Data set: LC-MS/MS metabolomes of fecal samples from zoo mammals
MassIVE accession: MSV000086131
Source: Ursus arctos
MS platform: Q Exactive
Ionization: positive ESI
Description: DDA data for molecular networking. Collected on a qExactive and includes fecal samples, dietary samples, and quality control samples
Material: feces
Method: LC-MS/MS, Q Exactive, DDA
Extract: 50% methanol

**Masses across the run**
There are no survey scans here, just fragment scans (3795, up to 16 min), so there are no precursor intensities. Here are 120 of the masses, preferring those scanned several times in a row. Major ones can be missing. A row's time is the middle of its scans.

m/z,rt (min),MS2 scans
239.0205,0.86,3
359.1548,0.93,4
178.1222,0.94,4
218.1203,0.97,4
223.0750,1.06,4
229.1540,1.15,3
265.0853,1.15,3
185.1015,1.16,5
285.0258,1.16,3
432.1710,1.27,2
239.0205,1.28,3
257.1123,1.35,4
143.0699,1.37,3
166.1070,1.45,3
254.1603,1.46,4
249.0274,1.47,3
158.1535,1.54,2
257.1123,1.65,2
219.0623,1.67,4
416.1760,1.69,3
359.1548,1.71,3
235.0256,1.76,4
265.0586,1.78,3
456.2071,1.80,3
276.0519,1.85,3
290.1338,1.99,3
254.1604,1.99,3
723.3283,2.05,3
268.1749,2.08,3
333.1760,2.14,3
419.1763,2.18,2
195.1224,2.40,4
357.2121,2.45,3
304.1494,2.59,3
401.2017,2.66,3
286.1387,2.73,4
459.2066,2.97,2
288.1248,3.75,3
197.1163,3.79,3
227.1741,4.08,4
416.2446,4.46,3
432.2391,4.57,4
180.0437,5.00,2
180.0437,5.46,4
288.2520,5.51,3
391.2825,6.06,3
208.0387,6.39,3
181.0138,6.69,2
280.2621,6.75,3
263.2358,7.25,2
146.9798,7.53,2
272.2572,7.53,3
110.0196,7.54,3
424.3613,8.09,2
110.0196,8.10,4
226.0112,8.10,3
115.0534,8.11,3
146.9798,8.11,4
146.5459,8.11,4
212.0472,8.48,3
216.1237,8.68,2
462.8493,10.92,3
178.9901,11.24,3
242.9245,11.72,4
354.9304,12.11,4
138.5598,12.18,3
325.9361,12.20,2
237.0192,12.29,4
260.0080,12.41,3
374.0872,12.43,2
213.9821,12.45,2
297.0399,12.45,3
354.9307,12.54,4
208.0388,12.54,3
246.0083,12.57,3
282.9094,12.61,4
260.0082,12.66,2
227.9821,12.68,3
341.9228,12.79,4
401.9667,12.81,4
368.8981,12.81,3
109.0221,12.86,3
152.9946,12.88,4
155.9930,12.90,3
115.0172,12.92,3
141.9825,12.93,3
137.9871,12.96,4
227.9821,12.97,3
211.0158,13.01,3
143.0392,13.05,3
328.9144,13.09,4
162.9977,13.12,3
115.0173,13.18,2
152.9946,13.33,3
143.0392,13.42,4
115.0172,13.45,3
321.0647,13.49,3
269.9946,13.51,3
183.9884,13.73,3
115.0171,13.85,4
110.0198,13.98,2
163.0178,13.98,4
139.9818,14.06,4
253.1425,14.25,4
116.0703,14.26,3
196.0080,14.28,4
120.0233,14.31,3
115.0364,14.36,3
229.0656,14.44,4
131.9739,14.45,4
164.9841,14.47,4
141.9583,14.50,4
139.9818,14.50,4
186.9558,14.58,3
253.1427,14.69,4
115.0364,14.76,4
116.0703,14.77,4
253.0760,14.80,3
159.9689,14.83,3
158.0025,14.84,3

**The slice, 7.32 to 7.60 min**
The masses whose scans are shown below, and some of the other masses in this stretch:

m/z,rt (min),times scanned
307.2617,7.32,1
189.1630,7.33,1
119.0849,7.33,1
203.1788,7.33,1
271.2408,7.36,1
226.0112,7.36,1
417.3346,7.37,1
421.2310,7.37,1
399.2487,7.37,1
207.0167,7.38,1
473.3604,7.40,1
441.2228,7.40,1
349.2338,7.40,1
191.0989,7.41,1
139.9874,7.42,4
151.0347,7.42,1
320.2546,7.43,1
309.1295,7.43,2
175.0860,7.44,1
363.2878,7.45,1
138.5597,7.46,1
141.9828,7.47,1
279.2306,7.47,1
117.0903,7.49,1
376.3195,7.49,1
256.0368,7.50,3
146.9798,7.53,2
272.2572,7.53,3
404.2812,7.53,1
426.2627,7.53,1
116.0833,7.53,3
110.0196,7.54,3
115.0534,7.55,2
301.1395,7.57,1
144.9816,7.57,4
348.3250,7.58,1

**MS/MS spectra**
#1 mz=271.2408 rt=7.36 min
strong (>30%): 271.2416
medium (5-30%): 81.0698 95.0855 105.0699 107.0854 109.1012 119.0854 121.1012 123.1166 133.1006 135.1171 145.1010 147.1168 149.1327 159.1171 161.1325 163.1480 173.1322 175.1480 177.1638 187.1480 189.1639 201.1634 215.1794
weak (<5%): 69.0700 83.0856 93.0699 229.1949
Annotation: Composition C20H31+; not identified further. Confidence 1.00.
Annotated peaks:
  m/z 69.0700 C5H9+
  m/z 81.0698 C6H9+
  m/z 83.0856 C6H11+
  m/z 93.0699 C7H9+
  m/z 95.0855 C7H11+
  m/z 105.0699 C8H9+
  m/z 107.0854 C8H11+
  m/z 109.1012 C8H13+
  m/z 119.0854 C9H11+
  m/z 121.1012 C9H13+
  m/z 123.1166 C9H15+
  m/z 133.1006 C10H13+
  m/z 135.1171 C10H15+
  m/z 145.1010 C11H13+
  m/z 147.1168 C11H15+
  m/z 149.1327 C11H17+
  m/z 159.1171 C12H15+
  m/z 161.1325 C12H17+
  m/z 163.1480 C12H19+
  m/z 173.1322 C13H17+ loss of C7H14
  m/z 175.1480 C13H19+ loss of C7H12
  m/z 177.1638 C13H21+ loss of C7H10
  m/z 187.1480 C14H19+ loss of C6H12
  m/z 189.1639 C14H21+ loss of C6H10
  m/z 201.1634 C15H21+ loss of C5H10
  m/z 215.1794 C16H23+ loss of C4H8
  m/z 229.1949 C17H25+ loss of C3H6
  m/z 271.2416 C20H31+ (precursor)

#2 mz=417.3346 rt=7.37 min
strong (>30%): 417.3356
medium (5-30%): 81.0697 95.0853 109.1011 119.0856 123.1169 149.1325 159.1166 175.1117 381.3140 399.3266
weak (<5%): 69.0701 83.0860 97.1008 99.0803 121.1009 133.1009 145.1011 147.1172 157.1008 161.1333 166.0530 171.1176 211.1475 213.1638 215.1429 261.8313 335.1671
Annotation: Likely formula C27H44O3 ([M+H]+, ion C27H45O3+). Confidence 0.75. Class: Steroids and steroid derivatives.
Annotated peaks:
  m/z 69.0701 C5H9+
  m/z 81.0697 C6H9+
  m/z 83.0860 C6H11+
  m/z 95.0853 C7H11+
  m/z 97.1008 C7H13+
  m/z 99.0803 C6H11O+
  m/z 109.1011 C8H13+
  m/z 119.0856 C9H11+
  m/z 121.1009 C9H13+
  m/z 123.1169 C9H15+
  m/z 133.1009 C10H13+
  m/z 145.1011 C11H13+
  m/z 147.1172 C11H15+
  m/z 149.1325 C11H17+
  m/z 157.1008 C12H13+
  m/z 159.1166 C12H15+
  m/z 161.1333 C12H17+
  m/z 171.1176 C13H15+
  m/z 175.1117 C12H15O+
  m/z 211.1475 C16H19+
  m/z 213.1638 C16H21+
  m/z 215.1429 C15H19O+
  m/z 381.3140 C27H41O+ loss of 2 H2O
  m/z 399.3266 C27H43O2+ loss of H2O
  m/z 417.3356 C27H45O3+ (precursor)
Chance of each structure for C27H44O3 [M+H]+:
  0.14 3beta,26-dihydroxycholest-5-en-7-one, CC(CO)CCCC(C)C1CCC2C3C(=O)C=C4CC(O)CCC4(C)C3CCC12C
  0.04 7-keto-25-hydroxycholesterol, CC(CCCC(C)(C)O)C1CCC2C3C(=O)C=C4CC(O)CCC4(C)C3CCC12C
  0.03 CC(CCC(C)(C)O)C1CCC2C3C(=O)C=C4CC(C)(O)CCC4(C)C3CCC12C
  0.79 not listed

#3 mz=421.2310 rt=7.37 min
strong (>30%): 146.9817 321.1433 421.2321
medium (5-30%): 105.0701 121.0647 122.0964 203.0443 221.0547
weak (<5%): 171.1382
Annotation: Likely formula C18H39O7P ([M+Na]+, ion C18H39NaO7P+). Confidence 0.98.
Annotated peaks:
  m/z 105.0701 C8H9+
  m/z 121.0647 C8H9O+
  m/z 146.9817 C2H5NaO4P+
  m/z 171.1382 C10H19O2+
  m/z 203.0443 C6H13NaO4P+
  m/z 221.0547 C6H15NaO5P+
  m/z 321.1433 C12H27NaO6P+
  m/z 421.2321 C18H39NaO7P+ (precursor)
Chance of each structure for C18H39O7P [M+Na]+:
  0.17 Tri(butoxyethyl)phosphate, CCCCOCCOP(=O)(OCCOCCCC)OCCOCCCC
  0.83 not listed

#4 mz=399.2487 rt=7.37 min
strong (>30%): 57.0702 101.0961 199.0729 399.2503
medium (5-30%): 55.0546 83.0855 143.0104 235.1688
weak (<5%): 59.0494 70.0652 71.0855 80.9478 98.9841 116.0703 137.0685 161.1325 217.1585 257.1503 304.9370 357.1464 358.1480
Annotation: Elutes with scan 3, and together they fit one molecule, C18H39O7P, as [M+Na]+ there and [M+H]+ here. Level 2: Tri(butoxyethyl)phosphate | C18H39O7P | [M+H]+ | CCCCOCCOP(=O)(OCCOCCCC)OCCOCCCC.
Annotated peaks:
  m/z 55.0546 C4H7+
  m/z 57.0702 C4H9+ (*CCCC)
  m/z 59.0494 C3H7O+
  m/z 83.0855 C6H11+
  m/z 98.9841 H4O4P+
  m/z 101.0961 C6H13O+ (*CCOCCCC)
  m/z 143.0104 C2H8O5P+
  m/z 199.0729 C6H16O5P+
  m/z 399.2503 C18H40O7P+ (precursor)

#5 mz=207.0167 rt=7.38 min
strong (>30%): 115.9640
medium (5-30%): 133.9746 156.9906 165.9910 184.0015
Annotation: Likely inorganic or metal-containing ion. Confidence 0.80.

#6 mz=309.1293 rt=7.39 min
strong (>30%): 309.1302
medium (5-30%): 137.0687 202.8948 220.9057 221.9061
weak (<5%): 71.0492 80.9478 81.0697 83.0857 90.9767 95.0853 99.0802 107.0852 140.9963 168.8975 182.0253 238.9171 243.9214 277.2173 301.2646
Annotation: Fragments with one fitting formula: 107.0852 C8H11+, 99.0802 C6H11O+, 95.0853 C7H11+, 83.0857 C6H11+, 81.0697 C6H9+, 71.0492 C4H7O+.

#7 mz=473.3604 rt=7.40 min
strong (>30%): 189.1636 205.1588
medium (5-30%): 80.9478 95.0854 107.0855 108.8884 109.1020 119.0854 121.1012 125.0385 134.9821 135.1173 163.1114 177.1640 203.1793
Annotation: [M+H]+ of C30H48O4; probably Corosolic acid, CC1CCC2(C(=O)O)CCC3(C)C(=CCC4C5(C)CC(O)C(O)C(C)(C)C5CCC43C)C2C1C or a near isomer. Confidence 0.82.
Annotated peaks:
  m/z 95.0854 C7H11+
  m/z 107.0855 C8H11+
  m/z 109.1020 C8H13+
  m/z 119.0854 C9H11+
  m/z 121.1012 C9H13+
  m/z 135.1173 C10H15+
  m/z 163.1114 C11H15O+
  m/z 177.1640 C13H21+
  m/z 189.1636 C14H21+
  m/z 203.1793 C15H23+
  m/z 205.1588 C14H21O+
Chance of each structure for C30H48O4 [M+H]+:
  0.44 Corosolic acid, CC1CCC2(C(=O)O)CCC3(C)C(=CCC4C5(C)CC(O)C(O)C(C)(C)C5CCC43C)C2C1C
  0.21 Maslinic acid, CC1(C)CCC2(C(=O)O)CCC3(C)C(=CCC4C5(C)CC(O)C(O)C(C)(C)C5CCC43C)C2C1
  0.08 CC1(C)CC(C(=O)O)C2CCC3(C)C(=CCC4C5(C)CC(O)C(O)C(C)(C)C5CCC43C)C2C1
  0.05 Hederagenin, CC1(C)CCC2(C(=O)O)CCC3(C)C(=CCC4C5(C)CCC(O)C(C)(CO)C5CCC43C)C2C1
  0.22 not listed

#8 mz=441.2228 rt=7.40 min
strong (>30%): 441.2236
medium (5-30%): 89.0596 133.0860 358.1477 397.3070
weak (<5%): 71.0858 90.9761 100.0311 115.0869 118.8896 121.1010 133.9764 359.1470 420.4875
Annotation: Ion formula probably C24H34NaO6+. This scan alone may not settle the call. Confidence 0.74.
Annotated peaks:
  m/z 71.0858 C5H11+
  m/z 121.1010 C9H13+
  m/z 359.1470 C18H24NaO6+ loss of C6H10
  m/z 441.2236 C24H34NaO6+ (precursor)

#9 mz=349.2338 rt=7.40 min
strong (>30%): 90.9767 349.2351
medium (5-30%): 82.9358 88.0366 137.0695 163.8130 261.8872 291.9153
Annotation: Ion formula probably C19H34NaO4+. This ion alone may not settle the call.

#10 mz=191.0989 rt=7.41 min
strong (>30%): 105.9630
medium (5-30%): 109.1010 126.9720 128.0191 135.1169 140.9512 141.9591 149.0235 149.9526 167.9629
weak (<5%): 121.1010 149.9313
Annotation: Unassigned.

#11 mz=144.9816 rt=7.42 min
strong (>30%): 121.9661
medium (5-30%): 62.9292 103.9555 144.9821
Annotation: Likely inorganic or metal-containing ion. Confidence 0.80.

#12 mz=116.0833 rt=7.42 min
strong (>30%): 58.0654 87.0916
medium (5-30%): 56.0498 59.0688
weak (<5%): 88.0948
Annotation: Fragments with one fitting formula: 58.0654 C3H8N+, 56.0498 C3H6N+.

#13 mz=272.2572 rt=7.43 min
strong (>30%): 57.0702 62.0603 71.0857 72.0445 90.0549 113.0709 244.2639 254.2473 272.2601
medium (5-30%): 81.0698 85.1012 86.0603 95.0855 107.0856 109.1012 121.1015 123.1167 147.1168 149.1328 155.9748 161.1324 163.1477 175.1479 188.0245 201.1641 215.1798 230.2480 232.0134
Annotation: Level 3: NAE 14:0 | C16H33NO2 | [M+H]+. The spectrum gives chain length, not branching or attachment site.
Annotated peaks:
  m/z 57.0702 C4H9+
  m/z 62.0603 C2H8NO+
  m/z 71.0857 C5H11+
  m/z 72.0445 C3H6NO+
  m/z 81.0698 C6H9+
  m/z 85.1012 C6H13+
  m/z 86.0603 C4H8NO+
  m/z 90.0549 C3H8NO2+
  m/z 95.0855 C7H11+
  m/z 107.0856 C8H11+
  m/z 109.1012 C8H13+
  m/z 121.1015 C9H13+
  m/z 123.1167 C9H15+
  m/z 147.1168 C11H15+
  m/z 149.1328 C11H17+
  m/z 230.2480 C14H32NO+ loss of C2H2O
  m/z 244.2639 C15H34NO+ loss of CO
  m/z 254.2473 C16H32NO+ loss of H2O
  m/z 272.2601 C16H34NO2+ (precursor)

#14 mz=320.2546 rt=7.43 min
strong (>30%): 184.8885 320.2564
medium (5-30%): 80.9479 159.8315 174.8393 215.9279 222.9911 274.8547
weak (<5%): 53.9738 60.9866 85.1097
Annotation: Composition C18H35NNaO2+; not identified further. This ion alone may not settle the call.

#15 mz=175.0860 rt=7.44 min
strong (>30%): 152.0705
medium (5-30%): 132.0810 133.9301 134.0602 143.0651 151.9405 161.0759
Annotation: Ion formula probably C10H11N2O+. The call may need more than this one scan. Much of the strong signal is not assigned to this ion.

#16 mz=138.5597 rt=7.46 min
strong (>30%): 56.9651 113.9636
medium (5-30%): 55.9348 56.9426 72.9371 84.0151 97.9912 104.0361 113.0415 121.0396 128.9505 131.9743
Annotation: Likely inorganic or metal-containing ion. Confidence 0.80.

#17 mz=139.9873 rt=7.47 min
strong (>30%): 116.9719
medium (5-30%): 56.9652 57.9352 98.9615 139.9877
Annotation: Likely inorganic or metal-containing ion. This scan alone may not settle the call. Confidence 0.78.

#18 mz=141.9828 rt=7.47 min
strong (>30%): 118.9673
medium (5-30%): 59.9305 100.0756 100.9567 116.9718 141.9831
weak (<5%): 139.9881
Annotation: Likely inorganic or metal-containing ion. Confidence 0.80.

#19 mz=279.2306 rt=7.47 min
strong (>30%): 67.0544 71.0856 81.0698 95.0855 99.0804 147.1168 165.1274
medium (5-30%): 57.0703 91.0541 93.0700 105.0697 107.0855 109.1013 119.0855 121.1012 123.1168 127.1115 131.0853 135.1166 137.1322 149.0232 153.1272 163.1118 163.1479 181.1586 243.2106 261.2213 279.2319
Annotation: Composition C18H31O2+; not identified further. Confidence 1.00. Class: Fatty Acyls.
Annotated peaks:
  m/z 57.0703 C4H9+
  m/z 67.0544 C5H7+
  m/z 71.0856 C5H11+
  m/z 81.0698 C6H9+
  m/z 91.0541 C7H7+
  m/z 93.0700 C7H9+
  m/z 95.0855 C7H11+
  m/z 99.0804 C6H11O+
  m/z 105.0697 C8H9+
  m/z 107.0855 C8H11+
  m/z 109.1013 C8H13+
  m/z 119.0855 C9H11+
  m/z 121.1012 C9H13+
  m/z 123.1168 C9H15+
  m/z 127.1115 C8H15O+
  m/z 131.0853 C10H11+
  m/z 135.1166 C10H15+
  m/z 137.1322 C10H17+
  m/z 147.1168 C11H15+
  m/z 153.1272 C10H17O+
  m/z 163.1118 C11H15O+
  m/z 163.1479 C12H19+
  m/z 165.1274 C11H17O+
  m/z 181.1586 C12H21O+ loss of C6H10O
  m/z 243.2106 C18H27+ loss of 2 H2O
  m/z 261.2213 C18H29O+ loss of H2O
  m/z 279.2319 C18H31O2+ (precursor)

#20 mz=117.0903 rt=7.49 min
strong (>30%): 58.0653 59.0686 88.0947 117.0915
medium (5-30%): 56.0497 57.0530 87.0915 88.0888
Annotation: Fragments with one fitting formula: 87.0915 C4H11N2+, 58.0653 C3H8N+, 56.0497 C3H6N+.

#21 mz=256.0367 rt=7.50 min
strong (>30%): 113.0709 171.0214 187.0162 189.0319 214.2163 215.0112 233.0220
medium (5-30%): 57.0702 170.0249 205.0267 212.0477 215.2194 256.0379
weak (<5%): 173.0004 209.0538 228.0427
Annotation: Precursor loses CO2 to 212.0477. Fragments with one fitting formula: 113.0709 C5H9N2O+.

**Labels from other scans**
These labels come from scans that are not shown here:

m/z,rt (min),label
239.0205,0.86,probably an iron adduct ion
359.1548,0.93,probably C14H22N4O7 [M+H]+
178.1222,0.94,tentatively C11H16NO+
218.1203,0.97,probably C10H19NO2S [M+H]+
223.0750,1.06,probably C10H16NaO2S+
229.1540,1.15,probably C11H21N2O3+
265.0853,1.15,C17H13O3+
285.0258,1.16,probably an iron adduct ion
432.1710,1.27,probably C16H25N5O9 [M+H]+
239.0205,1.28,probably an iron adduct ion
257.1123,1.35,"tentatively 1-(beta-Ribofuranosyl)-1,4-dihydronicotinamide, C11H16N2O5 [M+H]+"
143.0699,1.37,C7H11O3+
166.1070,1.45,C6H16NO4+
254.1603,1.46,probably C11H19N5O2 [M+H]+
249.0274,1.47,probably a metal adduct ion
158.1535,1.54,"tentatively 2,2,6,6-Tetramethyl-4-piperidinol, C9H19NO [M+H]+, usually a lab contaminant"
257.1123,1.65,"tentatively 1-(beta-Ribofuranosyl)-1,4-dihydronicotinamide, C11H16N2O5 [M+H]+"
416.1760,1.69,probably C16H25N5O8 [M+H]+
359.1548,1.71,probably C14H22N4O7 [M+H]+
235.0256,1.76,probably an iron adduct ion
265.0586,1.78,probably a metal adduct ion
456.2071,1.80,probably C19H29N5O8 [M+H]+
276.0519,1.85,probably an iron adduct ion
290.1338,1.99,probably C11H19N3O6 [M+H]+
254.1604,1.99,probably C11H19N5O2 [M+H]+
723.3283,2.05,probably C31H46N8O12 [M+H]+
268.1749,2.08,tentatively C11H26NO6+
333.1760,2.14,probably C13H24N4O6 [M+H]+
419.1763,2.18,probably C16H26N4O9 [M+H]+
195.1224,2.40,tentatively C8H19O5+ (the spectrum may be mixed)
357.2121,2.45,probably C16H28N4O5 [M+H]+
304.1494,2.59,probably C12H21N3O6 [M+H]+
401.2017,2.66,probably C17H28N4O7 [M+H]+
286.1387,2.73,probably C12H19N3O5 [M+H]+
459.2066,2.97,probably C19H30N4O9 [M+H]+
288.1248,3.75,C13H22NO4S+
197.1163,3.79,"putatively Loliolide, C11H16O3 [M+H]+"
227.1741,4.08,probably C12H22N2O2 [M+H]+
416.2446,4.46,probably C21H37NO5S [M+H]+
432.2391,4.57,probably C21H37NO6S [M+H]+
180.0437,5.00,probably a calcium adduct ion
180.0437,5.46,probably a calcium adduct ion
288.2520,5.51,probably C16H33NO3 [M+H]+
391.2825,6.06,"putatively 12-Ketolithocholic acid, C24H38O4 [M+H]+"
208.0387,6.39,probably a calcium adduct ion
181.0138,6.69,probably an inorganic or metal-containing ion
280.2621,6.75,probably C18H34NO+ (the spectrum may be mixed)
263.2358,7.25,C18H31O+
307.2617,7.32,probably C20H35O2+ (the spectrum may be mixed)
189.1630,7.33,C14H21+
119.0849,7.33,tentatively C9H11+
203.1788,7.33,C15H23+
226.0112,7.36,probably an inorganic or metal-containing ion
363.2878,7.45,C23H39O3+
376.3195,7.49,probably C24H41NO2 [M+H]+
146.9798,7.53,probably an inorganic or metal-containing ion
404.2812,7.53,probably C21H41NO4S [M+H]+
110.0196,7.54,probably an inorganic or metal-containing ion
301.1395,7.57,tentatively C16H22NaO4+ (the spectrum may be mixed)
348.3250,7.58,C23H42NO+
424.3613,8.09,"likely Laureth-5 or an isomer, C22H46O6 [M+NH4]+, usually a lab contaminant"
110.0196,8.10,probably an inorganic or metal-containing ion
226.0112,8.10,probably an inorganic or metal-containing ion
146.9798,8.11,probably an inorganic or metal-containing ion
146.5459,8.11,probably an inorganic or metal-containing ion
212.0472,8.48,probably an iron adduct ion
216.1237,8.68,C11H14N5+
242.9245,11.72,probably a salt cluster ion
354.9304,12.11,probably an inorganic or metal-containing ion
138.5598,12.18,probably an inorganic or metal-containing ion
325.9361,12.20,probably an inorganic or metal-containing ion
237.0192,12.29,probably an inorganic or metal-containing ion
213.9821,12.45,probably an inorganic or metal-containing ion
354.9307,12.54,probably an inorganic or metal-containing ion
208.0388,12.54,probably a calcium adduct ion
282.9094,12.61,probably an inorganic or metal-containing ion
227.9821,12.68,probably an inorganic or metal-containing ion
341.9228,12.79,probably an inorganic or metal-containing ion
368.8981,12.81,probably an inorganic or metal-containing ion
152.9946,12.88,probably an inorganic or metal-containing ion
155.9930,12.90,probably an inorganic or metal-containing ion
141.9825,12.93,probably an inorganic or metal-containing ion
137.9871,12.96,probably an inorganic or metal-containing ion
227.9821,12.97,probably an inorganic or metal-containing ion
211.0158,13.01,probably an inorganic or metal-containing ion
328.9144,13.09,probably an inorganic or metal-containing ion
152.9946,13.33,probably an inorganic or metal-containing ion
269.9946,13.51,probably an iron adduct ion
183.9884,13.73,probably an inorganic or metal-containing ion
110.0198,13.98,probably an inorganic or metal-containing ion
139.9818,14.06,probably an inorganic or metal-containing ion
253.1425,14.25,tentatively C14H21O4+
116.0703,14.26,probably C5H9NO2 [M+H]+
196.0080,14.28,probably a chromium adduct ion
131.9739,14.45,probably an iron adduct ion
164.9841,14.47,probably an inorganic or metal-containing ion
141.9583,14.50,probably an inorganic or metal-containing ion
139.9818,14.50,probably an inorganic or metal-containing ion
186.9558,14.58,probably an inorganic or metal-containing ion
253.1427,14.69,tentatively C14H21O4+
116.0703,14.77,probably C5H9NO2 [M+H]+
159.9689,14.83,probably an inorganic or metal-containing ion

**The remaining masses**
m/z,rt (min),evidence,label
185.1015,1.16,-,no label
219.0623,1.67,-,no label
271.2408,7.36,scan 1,C20H31+
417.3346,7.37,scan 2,probably C27H44O3 [M+H]+
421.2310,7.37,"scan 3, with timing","probably [M+Na]+ of the molecule that gives 399.2487 (putatively Tri(butoxyethyl)phosphate), usually a lab contaminant"
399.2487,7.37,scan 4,"putatively Tri(butoxyethyl)phosphate, C18H39O7P [M+H]+, usually a lab contaminant"
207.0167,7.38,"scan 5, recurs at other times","probably an inorganic or metal-containing ion (perhaps background, or a peak's tail)"
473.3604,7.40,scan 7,"likely Corosolic acid or an isomer, C30H48O4 [M+H]+"
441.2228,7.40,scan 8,tentatively C24H34NaO6+
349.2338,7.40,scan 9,tentatively C19H34NaO4+
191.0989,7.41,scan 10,no label
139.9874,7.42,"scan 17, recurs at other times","probably an inorganic or metal-containing ion (perhaps background, or a peak's tail)"
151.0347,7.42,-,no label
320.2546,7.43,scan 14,probably C18H35NNaO2+
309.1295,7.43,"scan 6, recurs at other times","no label (perhaps background, or a peak's tail)"
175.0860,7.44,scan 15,tentatively C10H11N2O+ (the spectrum may be mixed)
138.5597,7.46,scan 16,probably an inorganic or metal-containing ion
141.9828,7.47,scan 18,probably an inorganic or metal-containing ion
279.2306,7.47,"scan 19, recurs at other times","C18H31O2+ (perhaps background, or a peak's tail)"
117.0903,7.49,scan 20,no label
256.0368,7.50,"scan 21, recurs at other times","no label (perhaps background, or a peak's tail)"
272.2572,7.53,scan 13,"NAE 14:0, C16H33NO2 [M+H]+"
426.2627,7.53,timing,probably [M+Na]+ of the molecule that gives 404.2812 (C21H41NO4S)
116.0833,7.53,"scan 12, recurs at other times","no label (perhaps background, or a peak's tail)"
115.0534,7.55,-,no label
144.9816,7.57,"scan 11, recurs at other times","probably an inorganic or metal-containing ion (perhaps background, or a peak's tail)"
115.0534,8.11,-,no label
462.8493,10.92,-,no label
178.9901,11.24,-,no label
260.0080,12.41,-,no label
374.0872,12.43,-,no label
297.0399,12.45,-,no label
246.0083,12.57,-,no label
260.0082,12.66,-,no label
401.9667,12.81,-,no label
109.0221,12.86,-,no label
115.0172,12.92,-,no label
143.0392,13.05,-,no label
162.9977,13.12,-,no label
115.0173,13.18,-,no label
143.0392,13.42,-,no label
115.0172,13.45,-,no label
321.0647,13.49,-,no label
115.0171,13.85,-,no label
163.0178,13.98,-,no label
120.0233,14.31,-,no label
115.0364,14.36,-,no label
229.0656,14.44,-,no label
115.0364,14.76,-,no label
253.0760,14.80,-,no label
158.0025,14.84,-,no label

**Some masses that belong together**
- At 7.37 min, 2 masses probably come from one molecule, putatively Tri(butoxyethyl)phosphate (C18H39O7P), usually a lab contaminant: 399.2487 [M+H]+ and 421.2310 [M+Na]+.
- At 7.53 min, 2 masses probably come from one molecule, C21H41NO4S: 404.2812 [M+H]+ and 426.2627 [M+Na]+.